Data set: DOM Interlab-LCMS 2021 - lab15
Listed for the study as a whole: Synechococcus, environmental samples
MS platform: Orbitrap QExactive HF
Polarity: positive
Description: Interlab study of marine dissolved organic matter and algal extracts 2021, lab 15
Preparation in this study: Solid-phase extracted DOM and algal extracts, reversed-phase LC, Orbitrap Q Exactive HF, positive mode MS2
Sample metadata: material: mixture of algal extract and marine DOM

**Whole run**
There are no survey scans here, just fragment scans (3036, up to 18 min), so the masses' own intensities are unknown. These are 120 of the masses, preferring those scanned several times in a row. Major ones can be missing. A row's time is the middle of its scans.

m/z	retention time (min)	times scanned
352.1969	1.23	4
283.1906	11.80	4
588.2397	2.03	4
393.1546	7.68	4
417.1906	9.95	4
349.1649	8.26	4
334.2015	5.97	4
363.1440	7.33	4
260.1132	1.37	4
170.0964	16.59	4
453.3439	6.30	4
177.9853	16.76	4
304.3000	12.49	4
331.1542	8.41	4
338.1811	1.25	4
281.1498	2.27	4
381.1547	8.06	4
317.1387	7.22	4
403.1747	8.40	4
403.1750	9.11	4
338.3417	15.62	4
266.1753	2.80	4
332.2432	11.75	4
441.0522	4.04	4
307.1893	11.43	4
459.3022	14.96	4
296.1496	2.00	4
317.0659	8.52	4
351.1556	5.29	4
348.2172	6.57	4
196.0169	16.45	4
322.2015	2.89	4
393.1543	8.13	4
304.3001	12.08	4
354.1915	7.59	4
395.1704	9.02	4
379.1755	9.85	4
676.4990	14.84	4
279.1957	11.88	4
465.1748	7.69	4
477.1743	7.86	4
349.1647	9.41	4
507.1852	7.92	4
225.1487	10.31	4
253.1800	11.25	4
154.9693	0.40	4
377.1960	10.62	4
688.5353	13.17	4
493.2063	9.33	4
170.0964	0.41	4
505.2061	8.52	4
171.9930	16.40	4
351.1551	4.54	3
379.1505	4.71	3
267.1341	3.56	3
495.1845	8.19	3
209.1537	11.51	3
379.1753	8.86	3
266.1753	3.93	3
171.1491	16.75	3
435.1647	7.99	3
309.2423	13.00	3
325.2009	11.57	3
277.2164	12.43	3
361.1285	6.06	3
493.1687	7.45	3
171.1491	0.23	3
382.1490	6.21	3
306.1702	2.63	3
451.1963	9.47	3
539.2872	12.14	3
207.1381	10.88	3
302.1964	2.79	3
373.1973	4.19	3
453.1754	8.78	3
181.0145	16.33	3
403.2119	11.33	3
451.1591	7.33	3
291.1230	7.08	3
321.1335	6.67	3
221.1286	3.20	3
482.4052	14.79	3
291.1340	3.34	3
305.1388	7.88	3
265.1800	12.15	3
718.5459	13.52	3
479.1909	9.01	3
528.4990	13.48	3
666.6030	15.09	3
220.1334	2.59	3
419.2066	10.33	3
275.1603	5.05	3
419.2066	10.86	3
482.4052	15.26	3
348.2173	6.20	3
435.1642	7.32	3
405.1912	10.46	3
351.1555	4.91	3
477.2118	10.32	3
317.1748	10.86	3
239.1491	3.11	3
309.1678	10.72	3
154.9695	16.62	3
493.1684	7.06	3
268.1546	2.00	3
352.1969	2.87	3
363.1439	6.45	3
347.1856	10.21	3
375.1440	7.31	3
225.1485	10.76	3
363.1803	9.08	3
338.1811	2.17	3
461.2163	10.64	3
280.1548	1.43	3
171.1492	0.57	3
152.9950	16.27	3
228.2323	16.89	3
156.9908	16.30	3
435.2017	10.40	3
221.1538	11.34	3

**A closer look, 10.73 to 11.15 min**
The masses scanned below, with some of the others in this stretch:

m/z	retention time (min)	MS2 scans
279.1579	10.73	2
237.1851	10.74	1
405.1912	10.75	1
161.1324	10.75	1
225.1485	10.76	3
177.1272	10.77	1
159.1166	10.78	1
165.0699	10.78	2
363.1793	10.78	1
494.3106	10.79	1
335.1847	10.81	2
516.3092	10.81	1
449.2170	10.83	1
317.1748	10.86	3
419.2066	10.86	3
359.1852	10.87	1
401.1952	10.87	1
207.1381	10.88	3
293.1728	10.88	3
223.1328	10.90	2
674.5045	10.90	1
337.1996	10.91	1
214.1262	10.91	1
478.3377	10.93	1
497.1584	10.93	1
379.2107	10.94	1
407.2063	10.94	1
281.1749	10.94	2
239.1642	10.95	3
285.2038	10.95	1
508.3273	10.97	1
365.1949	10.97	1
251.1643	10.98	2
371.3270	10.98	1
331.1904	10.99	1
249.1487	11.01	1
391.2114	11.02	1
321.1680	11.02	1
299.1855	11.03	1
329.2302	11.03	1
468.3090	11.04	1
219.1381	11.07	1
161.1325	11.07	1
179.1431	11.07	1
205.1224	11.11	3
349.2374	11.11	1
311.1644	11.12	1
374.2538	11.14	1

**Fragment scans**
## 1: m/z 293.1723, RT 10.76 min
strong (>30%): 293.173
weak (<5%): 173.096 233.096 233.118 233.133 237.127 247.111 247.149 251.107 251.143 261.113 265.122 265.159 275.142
Unassigned.

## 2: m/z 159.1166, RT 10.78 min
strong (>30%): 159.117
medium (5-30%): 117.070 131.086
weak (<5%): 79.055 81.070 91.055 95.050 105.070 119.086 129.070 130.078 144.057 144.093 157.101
The ion is C12H15+. Confidence 1.00.
Fragment ions:
m/z 159.117 C12H15+ precursor
m/z 144.093 C11H12+•
m/z 131.086 C10H11+ (loss of C2H4)
m/z 129.070 C10H9+ (loss of C2H6)
m/z 119.086 C9H11+ (loss of C3H4)
m/z 117.070 C9H9+ (loss of C3H6)
m/z 105.070 C8H9+ (loss of C4H6)
m/z 91.055 C7H7+ (loss of C5H8)
m/z 81.070 C6H9+ (loss of C6H6)

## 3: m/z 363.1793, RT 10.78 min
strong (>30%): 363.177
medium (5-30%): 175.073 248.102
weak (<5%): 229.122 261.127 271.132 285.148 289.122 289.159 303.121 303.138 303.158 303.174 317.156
Mass differences fit C2H4O2 to 303.158.

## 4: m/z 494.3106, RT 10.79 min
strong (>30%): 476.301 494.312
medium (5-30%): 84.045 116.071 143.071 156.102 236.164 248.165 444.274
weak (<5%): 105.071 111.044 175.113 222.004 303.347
The ion is C27H44NO7+. Confidence 1.00.
Fragment ions:
m/z 494.312 C27H44NO7+ precursor
m/z 476.301 C27H42NO6+ (loss of H2O)
m/z 444.274 C26H38NO5+
m/z 248.165 C15H22NO2+
m/z 236.164 C14H22NO2+
m/z 175.113 C12H15O+
m/z 156.102 C8H14NO2+
m/z 143.071 C7H11O3+
m/z 116.071 C5H10NO2+
m/z 111.044 C6H7O2+
m/z 105.071 C8H9+
m/z 84.045 C4H6NO+

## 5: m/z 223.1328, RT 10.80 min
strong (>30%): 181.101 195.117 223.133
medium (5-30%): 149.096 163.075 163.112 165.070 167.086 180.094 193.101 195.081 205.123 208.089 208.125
Ion C13H19O3+, likely [M+H]+ of C13H18O3; structure open.

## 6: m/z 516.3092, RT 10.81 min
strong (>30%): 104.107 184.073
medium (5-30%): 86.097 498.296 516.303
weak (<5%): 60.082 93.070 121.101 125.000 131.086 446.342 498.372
lysophosphatidylcholine; LPC 18:4; C26H46NO7P; [M+H]+.
Fragment ions:
m/z 184.073 C5H15NO4P+
m/z 125.000 C2H6O4P+
m/z 104.107 C5H14NO+
m/z 86.097 C5H12N+

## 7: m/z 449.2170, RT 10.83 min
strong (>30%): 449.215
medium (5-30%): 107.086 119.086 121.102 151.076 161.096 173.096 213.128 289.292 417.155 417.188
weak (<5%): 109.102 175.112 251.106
Tentative composition C24H33O8+. Confidence 0.78.
Fragment ions:
m/z 449.215 C24H33O8+ precursor
m/z 213.128 C15H17O+
m/z 175.112 C12H15O+
m/z 173.096 C12H13O+
m/z 161.096 C11H13O+
m/z 151.076 C9H11O2+
m/z 121.102 C9H13+
m/z 119.086 C9H11+
m/z 109.102 C8H13+
m/z 107.086 C8H11+

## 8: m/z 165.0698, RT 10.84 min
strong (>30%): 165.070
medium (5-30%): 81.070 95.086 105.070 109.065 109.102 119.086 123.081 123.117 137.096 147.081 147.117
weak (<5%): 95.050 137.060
Unassigned.

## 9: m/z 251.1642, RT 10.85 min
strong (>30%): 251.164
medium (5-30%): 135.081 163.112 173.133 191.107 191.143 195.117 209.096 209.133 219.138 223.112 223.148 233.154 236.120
Ion C15H23O3+, likely [M+H]+ of C15H22O3; structure open. Confidence 0.88.
Fragment ions:
m/z 251.164 C15H23O3+ precursor
m/z 233.154 C15H21O2+ (loss of H2O)
m/z 219.138 C14H19O2+ (loss of CH4O)
m/z 191.143 C13H19O+ (loss of C2H4O2)
m/z 191.107 C12H15O2+ (loss of C3H8O)
m/z 173.133 C13H17+ (loss of C2H6O3)
m/z 163.112 C11H15O+ (loss of C4H8O2)
m/z 135.081 C9H11O+

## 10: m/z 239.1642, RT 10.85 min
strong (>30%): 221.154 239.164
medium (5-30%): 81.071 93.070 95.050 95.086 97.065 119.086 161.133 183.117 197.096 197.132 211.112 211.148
The ion is C14H23O3+. Confidence 0.99.
Fragment ions:
m/z 239.164 C14H23O3+ precursor
m/z 221.154 C14H21O2+ (loss of H2O)
m/z 161.133 C12H17+ (loss of C2H6O3)
m/z 119.086 C9H11+
m/z 97.065 C6H9O+
m/z 95.086 C7H11+
m/z 95.050 C6H7O+
m/z 93.070 C7H9+
m/z 81.071 C6H9+

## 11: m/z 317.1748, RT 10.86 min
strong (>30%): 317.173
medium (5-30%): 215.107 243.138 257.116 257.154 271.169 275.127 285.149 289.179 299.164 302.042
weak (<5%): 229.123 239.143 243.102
Mass differences fit H2O to 299.164, CH4O to 285.149, CH2O2 to 271.169, C2H4O2 to 257.154.

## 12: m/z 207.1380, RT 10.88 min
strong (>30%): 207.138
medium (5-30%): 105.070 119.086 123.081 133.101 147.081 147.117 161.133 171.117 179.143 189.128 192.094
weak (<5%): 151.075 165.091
The ion is C13H19O2+. Confidence 1.00.
Fragment ions:
m/z 207.138 C13H19O2+ precursor
m/z 189.128 C13H17O+ (loss of H2O)
m/z 179.143 C12H19O+ (loss of CO)
m/z 171.117 C13H15+ (loss of 2 H2O)
m/z 165.091 C10H13O2+ (loss of C3H6)
m/z 161.133 C12H17+ (loss of CH2O2)
m/z 151.075 C9H11O2+ (loss of C4H8)
m/z 147.117 C11H15+ (loss of C2H4O2)
m/z 147.081 C10H11O+ (loss of C3H8O)
m/z 133.101 C10H13+ (loss of C3H6O2)
m/z 123.081 C8H11O+ (loss of C5H8O)
m/z 119.086 C9H11+ (loss of C4H8O2)
m/z 105.070 C8H9+

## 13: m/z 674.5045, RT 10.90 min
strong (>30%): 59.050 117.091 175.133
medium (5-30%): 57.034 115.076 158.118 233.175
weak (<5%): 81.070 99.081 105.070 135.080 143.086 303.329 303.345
C33H68O12, seen as [M+NH4]+; assigned to PPG (11), CC(O)COC(C)COC(C)COC(C)COC(C)COC(C)COC(C)COC(C)COC(C)COC(C)COC(C)CO. Confidence 0.91. Class: Organooxygen compounds.
Fragment ions:
m/z 233.175 C12H25O4+
m/z 175.133 C9H19O3+
m/z 158.118 C8H16NO2+
m/z 117.091 C6H13O2+
m/z 115.076 C6H11O2+
m/z 59.050 C3H7O+
m/z 57.034 C3H5O+
Ranked candidates for C33H68O12 [M+NH4]+:
0.91 PPG (11), CC(O)COC(C)COC(C)COC(C)COC(C)COC(C)COC(C)COC(C)COC(C)COC(C)COC(C)CO
0.09 other

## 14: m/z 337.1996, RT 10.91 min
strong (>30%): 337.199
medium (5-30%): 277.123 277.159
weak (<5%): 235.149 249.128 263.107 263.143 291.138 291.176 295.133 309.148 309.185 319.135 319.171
Probably not a sample metabolite as such: calcium adduct ion, CaC17H33N2S+. Confidence 0.60.

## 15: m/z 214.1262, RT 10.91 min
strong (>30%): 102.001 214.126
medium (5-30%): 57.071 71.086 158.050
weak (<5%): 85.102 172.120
C11H19NOS, seen as [M+H]+; assigned to Octhilinone, CCCCCCCCn1sccc1=O. Confidence 0.96.
Fragment ions:
m/z 214.126 C11H20NOS+ precursor
m/z 102.001 C3H4NOS+
m/z 71.086 C5H11+
m/z 57.071 C4H9+
Ranked candidates for C11H19NOS [M+H]+:
0.96 Octhilinone, CCCCCCCCn1sccc1=O
0.04 other

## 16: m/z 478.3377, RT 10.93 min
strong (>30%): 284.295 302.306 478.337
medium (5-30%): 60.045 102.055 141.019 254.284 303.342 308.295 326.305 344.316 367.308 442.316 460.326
The ion is C24H48NO8+. Confidence 0.96.
Fragment ions:
m/z 478.337 C24H48NO8+ precursor
m/z 460.326 C24H46NO7+ (loss of H2O)
m/z 442.316 C24H44NO6+ (loss of 2 H2O)
m/z 344.316 C20H42NO3+
m/z 326.305 C20H40NO2+
m/z 308.295 C20H38NO+
m/z 302.306 C18H40NO2+
m/z 284.295 C18H38NO+
m/z 254.284 C17H36N+
m/z 141.019 C6H5O4+
m/z 102.055 C4H8NO2+
m/z 60.045 C2H6NO+

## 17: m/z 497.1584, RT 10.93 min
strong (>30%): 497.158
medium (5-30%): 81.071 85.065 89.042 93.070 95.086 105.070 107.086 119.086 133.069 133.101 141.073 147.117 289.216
Small ions: 147.117 C11H15+, 133.101 C10H13+, 119.086 C9H11+, 107.086 C8H11+, 105.070 C8H9+, 95.086 C7H11+, 93.070 C7H9+, 85.065 C5H9O+, 81.071 C6H9+.

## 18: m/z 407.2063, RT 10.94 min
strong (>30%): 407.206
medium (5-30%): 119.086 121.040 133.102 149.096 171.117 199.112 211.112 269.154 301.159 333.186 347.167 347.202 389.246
Ion C22H31O7+, likely [M+H]+ of C22H30O7; structure open. A better scan would help confirm this. Confidence 0.70.
Fragment ions:
m/z 407.206 C22H31O7+ precursor
m/z 269.154 C18H21O2+
m/z 211.112 C15H15O+
m/z 199.112 C14H15O+
m/z 171.117 C13H15+
m/z 149.096 C10H13O+
m/z 133.102 C10H13+
m/z 119.086 C9H11+

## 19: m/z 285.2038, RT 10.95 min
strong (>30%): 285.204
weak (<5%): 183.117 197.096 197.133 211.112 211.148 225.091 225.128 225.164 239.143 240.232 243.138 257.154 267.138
Unknown.

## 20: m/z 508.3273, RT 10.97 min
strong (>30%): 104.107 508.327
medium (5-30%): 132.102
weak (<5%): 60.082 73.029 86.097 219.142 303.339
Likely CCC=CCC=CCC=CCC=CCC=CCC(=O)OCC(O)COC(OCC[N+](C)(C)C)C(=O)[O-] or a close isomer (C28H45NO7, [M+H]+). Confidence 0.71.
Fragment ions:
m/z 508.327 C28H46NO7+ precursor
m/z 132.102 C6H14NO2+
m/z 104.107 C5H14NO+

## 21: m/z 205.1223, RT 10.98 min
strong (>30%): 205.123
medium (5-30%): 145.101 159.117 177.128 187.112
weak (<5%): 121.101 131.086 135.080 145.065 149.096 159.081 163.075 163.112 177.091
The ion is C13H17O2+. Confidence 1.00.
Fragment ions:
m/z 205.123 C13H17O2+ precursor
m/z 187.112 C13H15O+ (loss of H2O)
m/z 177.128 C12H17O+ (loss of CO)
m/z 177.091 C11H13O2+ (loss of C2H4)
m/z 163.112 C11H15O+ (loss of C2H2O)
m/z 163.075 C10H11O2+ (loss of C3H6)
m/z 159.117 C12H15+ (loss of CH2O2)
m/z 159.081 C11H11O+ (loss of C2H6O)
m/z 149.096 C10H13O+ (loss of C3H4O)
m/z 145.101 C11H13+ (loss of C2H4O2)
m/z 145.065 C10H9O+ (loss of C3H8O)
m/z 135.080 C9H11O+ (loss of C4H6O)
m/z 131.086 C10H11+ (loss of C3H6O2)
m/z 121.101 C9H13+ (loss of C4H4O2)

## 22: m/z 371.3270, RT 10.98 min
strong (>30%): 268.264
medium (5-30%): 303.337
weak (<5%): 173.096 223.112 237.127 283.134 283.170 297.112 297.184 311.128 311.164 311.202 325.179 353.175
Tentative composition C21H43N2O3+. Confidence 0.88.
Fragment ions:
m/z 268.264 C17H34NO+

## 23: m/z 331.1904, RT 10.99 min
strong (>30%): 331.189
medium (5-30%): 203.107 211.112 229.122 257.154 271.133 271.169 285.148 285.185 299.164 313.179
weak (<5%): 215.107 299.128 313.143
Mass differences fit H2O to 313.179, CH4O to 299.164, CH2O2 to 285.185, C2H4O2 to 271.169.

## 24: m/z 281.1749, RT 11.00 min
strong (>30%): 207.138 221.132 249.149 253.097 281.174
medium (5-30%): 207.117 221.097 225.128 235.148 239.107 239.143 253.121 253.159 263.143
Ion C16H25O4+, likely [M+H]+ of C16H24O4; structure open.

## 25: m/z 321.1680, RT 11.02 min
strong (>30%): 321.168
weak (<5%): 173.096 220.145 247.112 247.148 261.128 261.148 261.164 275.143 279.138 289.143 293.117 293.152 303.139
Tentative composition C16H26NaO5+. Another ion of the same compound would help confirm this.

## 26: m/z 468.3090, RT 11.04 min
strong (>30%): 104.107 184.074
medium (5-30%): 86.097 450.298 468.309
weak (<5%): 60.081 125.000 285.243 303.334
LPC 14:0, C22H46NO7P, [M+H]+; lysophosphatidylcholine by its class-specific fragments.
Fragment ions:
m/z 468.309 C22H47NO7P+ precursor
m/z 450.298 C22H45NO6P+ (loss of H2O)
m/z 184.074 C5H15NO4P+
m/z 104.107 C5H14NO+
m/z 86.097 C5H12N+

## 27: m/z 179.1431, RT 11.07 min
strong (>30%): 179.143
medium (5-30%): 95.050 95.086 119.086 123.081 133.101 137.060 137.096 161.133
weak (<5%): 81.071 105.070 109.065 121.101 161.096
The ion is C12H19O+. Confidence 0.99.
Fragment ions:
m/z 179.143 C12H19O+ precursor
m/z 161.133 C12H17+ (loss of H2O)
m/z 137.096 C9H13O+ (loss of C3H6)
m/z 133.101 C10H13+ (loss of C2H6O)
m/z 123.081 C8H11O+ (loss of C4H8)
m/z 121.101 C9H13+ (loss of C3H6O)
m/z 119.086 C9H11+ (loss of C3H8O)
m/z 109.065 C7H9O+ (loss of C5H10)
m/z 105.070 C8H9+ (loss of C4H10O)
m/z 95.086 C7H11+ (loss of C5H8O)
m/z 95.050 C6H7O+ (loss of C6H12)
m/z 81.071 C6H9+ (loss of C6H10O)

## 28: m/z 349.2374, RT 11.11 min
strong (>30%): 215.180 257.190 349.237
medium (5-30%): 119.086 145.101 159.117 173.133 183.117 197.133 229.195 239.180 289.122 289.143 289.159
The ion is C21H33O4+. Confidence 0.99.
Fragment ions:
m/z 349.237 C21H33O4+ precursor
m/z 257.190 C18H25O+ (loss of C3H8O3)
m/z 239.180 C18H23+
m/z 229.195 C17H25+
m/z 215.180 C16H23+
m/z 183.117 C14H15+
m/z 173.133 C13H17+
m/z 159.117 C12H15+
m/z 145.101 C11H13+
m/z 119.086 C9H11+

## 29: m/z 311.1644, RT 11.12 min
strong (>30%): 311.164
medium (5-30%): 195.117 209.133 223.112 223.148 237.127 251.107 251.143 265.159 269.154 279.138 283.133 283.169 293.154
The ion is C20H23O3+. Confidence 1.00.
Fragment ions:
m/z 311.164 C20H23O3+ precursor
m/z 293.154 C20H21O2+ (loss of H2O)
m/z 283.169 C19H23O2+ (loss of CO)
m/z 283.133 C18H19O3+ (loss of C2H4)
m/z 279.138 C19H19O2+ (loss of CH4O)
m/z 269.154 C18H21O2+ (loss of C2H2O)
m/z 265.159 C19H21O+ (loss of CH2O2)
m/z 251.143 C18H19O+ (loss of C2H4O2)
m/z 251.107 C17H15O2+ (loss of C3H8O)
m/z 237.127 C17H17O+ (loss of C3H6O2)
m/z 223.148 C17H19+ (loss of C3H4O3)
m/z 223.112 C16H15O+ (loss of C4H8O2)
m/z 209.133 C16H17+
m/z 195.117 C15H15+

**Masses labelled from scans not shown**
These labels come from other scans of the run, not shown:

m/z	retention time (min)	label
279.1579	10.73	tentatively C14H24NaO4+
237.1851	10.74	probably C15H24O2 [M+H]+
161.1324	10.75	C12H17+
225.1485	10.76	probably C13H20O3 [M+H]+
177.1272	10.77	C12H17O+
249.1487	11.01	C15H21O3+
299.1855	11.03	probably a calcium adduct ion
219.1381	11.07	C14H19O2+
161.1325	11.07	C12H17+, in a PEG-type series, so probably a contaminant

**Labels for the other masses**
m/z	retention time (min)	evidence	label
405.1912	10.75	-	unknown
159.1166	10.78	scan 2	C12H15+
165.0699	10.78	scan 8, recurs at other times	unknown (perhaps background, or a peak's tail)
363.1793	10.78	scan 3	unknown
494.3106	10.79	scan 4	C27H44NO7+
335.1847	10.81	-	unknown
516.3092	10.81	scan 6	LPC 18:4, C26H46NO7P [M+H]+
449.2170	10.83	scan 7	tentatively C24H33O8+
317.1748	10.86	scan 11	unknown
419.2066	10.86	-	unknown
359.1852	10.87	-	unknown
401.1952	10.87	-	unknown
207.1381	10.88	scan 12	C13H19O2+
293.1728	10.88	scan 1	unknown
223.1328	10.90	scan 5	probably C13H18O3 [M+H]+
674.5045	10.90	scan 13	PPG (11), C33H68O12 [M+NH4]+, usually a lab contaminant
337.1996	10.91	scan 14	probably a calcium adduct ion
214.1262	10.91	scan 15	Octhilinone, C11H19NOS [M+H]+, usually a lab contaminant
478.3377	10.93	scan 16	C24H48NO8+
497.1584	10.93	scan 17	unknown
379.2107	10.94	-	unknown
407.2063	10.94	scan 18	probably C22H30O7 [M+H]+
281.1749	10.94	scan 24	probably C16H24O4 [M+H]+
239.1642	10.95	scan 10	C14H23O3+
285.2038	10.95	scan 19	unknown
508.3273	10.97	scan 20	likely CCC=CCC=CCC=CCC=CCC=CCC(=O)OCC(O)COC(OCC[N+](C)(C)C)C(=O)[O-] or an isomer, C28H45NO7 [M+H]+
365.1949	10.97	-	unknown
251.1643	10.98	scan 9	probably C15H22O3 [M+H]+
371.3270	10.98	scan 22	tentatively C21H43N2O3+
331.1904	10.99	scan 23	unknown
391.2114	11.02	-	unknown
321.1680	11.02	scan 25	tentatively C16H26NaO5+
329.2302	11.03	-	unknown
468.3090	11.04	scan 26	LPC 14:0, C22H46NO7P [M+H]+
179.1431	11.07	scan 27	C12H19O+
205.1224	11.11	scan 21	C13H17O2+
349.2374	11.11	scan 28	C21H33O4+
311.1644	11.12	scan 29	C20H23O3+
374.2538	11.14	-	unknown